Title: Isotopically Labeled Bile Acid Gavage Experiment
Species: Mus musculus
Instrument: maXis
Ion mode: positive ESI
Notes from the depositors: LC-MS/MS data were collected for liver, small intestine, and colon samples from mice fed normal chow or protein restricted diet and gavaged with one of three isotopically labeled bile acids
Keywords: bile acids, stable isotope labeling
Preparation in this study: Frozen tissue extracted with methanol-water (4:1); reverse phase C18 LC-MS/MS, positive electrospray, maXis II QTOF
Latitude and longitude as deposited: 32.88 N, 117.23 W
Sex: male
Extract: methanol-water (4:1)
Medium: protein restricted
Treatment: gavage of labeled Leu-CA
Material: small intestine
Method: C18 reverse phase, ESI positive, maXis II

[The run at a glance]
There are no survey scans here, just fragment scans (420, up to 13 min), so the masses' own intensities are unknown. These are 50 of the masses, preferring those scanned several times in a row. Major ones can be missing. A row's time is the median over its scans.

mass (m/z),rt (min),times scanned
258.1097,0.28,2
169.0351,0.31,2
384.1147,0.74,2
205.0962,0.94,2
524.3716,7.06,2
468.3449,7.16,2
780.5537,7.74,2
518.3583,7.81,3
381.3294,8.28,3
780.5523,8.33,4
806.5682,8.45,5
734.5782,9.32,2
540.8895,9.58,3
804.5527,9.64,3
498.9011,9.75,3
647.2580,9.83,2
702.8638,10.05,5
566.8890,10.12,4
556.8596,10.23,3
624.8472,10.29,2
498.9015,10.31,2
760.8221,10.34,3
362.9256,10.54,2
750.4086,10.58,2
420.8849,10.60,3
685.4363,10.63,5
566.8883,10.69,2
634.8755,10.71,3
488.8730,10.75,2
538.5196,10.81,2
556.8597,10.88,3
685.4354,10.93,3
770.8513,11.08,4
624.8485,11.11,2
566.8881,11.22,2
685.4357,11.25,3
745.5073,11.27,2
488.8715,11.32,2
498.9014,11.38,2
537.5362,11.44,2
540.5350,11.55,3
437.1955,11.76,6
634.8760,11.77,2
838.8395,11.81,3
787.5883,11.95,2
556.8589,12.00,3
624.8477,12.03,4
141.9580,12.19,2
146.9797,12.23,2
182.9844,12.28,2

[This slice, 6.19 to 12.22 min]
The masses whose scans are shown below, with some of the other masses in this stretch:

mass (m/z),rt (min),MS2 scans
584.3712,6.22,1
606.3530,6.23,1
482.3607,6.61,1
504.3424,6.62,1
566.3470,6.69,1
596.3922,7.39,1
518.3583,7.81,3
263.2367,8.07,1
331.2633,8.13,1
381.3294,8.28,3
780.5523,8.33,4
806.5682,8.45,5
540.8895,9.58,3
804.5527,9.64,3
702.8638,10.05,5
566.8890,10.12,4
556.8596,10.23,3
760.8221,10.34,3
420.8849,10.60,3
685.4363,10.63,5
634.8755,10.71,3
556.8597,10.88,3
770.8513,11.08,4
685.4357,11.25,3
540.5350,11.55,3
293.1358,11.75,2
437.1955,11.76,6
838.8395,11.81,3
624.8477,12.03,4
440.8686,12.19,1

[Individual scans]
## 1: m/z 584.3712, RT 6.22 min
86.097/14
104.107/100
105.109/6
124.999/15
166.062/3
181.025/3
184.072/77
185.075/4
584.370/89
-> Lipid: LPC 23:5 (C31H54NO7P, [M+H]+). The chain is known only by its carbons and double bonds.
Peaks: 584.370: precursor; 184.072: C5H15NO4P+; 124.999: C2H6O4P+; 104.107: C5H14NO+; 86.097: C5H12N+

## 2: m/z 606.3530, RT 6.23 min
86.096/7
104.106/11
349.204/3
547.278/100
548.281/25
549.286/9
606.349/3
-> Elutes with scan 1, and the two masses fit one molecule, C31H54NO7P, as [M+H]+ there and [M+Na]+ here. A weak lead: LPC 23:5, C31H54NO7P, [M+Na]+. This ion alone may not settle the call. (p = 0.86).
Peaks: 606.349: precursor; 547.278: C28H45NaO7P+ (C3H9N lost); 104.106: C5H14NO+; 86.096: C5H12N+

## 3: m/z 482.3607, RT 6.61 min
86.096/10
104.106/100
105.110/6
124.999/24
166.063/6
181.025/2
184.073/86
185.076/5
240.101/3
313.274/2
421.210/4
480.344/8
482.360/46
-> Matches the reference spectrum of LPC O-16:0: C24H52NO6P, ion [M+H]+. Belongs to ether lysophosphatidylcholine.
Peaks: 482.360: precursor; 184.073: C5H15NO4P+; 166.063: C5H13NO3P+; 124.999: C2H6O4P+; 104.106: C5H14NO+; 86.096: C5H12N+

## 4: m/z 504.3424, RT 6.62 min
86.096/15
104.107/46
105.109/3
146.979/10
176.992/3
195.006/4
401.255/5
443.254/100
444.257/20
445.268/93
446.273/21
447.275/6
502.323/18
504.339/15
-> Comes out with scan 3, and together they fit one molecule, C24H52NO6P, as [M+H]+ there and [M+Na]+ here. The ion is then C24H52NNaO6P+.

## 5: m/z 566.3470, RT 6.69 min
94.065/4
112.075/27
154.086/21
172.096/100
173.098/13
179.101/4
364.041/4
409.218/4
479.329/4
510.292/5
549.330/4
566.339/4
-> Fragments with one fitting formula: 172.096 C8H14NO3+, 154.086 C8H12NO2+, 112.075 C6H10NO+.

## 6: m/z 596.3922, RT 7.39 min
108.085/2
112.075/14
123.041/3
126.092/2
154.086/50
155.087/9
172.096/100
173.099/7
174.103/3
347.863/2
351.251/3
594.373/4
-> Formula candidates: C34H53F3NO4+, score 0.13. Fragments with one fitting formula: 172.096 C8H14NO3+, 154.086 C8H12NO2+.

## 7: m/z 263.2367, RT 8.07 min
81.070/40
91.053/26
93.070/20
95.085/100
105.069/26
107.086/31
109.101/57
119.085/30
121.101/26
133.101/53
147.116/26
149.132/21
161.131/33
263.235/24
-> Ion formula C18H31O+; adduct and structure open. (p = 1.00). Likely class: Fatty Acyls.
Peaks: 263.235: precursor; 161.131: C12H17+; 149.132: C11H17+; 147.116: C11H15+; 133.101: C10H13+; 121.101: C9H13+; 119.085: C9H11+; 109.101: C8H13+; 107.086: C8H11+; 105.069: C8H9+; 95.085: C7H11+; 93.070: C7H9+; 91.053: C7H7+; 81.070: C6H9+

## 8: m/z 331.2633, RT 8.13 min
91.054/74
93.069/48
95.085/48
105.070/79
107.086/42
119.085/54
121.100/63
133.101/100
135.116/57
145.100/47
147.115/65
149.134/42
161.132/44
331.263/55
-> Likely formula C22H34O2 ([M+H]+, ion C22H35O2+). (p = 0.78). Likely class: Fatty Acyls.
Peaks: 331.263: precursor; 161.132: C12H17+; 147.115: C11H15+; 145.100: C11H13+; 135.116: C10H15+; 133.101: C10H13+; 121.100: C9H13+; 119.085: C9H11+; 107.086: C8H11+; 105.070: C8H9+; 95.085: C7H11+; 93.069: C7H9+; 91.054: C7H7+

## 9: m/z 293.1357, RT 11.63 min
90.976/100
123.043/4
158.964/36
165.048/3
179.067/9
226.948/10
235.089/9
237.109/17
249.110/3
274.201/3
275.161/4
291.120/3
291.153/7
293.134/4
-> Best ion formula, uncertain: C14H22NaO5+. The call may need more than this one scan. Much of the strong signal is not assigned to this ion.

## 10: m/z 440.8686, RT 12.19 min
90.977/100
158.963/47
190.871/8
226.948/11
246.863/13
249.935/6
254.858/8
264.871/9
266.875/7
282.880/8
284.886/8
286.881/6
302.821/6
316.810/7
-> Likely inorganic or metal-containing ion. (p = 0.80)

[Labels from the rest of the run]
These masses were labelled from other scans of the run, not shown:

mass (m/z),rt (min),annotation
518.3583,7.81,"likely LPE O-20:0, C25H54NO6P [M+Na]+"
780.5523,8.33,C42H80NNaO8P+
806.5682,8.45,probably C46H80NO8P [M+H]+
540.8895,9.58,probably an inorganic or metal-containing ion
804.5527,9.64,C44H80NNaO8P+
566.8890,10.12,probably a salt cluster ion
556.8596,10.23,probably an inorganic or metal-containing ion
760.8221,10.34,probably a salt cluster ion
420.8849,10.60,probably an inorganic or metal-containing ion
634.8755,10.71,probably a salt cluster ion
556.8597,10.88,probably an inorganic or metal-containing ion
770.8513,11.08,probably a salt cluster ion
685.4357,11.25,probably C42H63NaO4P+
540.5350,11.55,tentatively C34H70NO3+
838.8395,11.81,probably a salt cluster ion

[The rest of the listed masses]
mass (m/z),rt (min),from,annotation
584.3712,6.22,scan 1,"LPC 23:5, C31H54NO7P [M+H]+"
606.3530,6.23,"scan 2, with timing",probably [M+Na]+ of the molecule that gives 584.3712 (LPC 23:5)
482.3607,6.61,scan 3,"putatively LPC O-16:0, C24H52NO6P [M+H]+"
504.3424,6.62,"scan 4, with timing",probably [M+Na]+ of the molecule that gives 482.3607 (putatively LPC O-16:0)
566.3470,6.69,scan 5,unknown
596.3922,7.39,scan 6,unknown
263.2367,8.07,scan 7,C18H31O+
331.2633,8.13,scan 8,probably C22H34O2 [M+H]+
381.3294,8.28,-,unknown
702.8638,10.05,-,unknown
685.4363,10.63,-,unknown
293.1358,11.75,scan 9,tentatively C14H22NaO5+ (the spectrum may be mixed)
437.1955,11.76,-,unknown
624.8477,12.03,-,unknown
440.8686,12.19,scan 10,probably an inorganic or metal-containing ion

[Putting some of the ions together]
- At 6.22 min, 2 masses probably come from one molecule, LPC 23:5 (C31H54NO7P): 584.3712 [M+H]+ and 606.3530 [M+Na]+.
- At 6.61 min, 2 masses probably come from one molecule, putatively LPC O-16:0 (C24H52NO6P): 482.3607 [M+H]+ and 504.3424 [M+Na]+.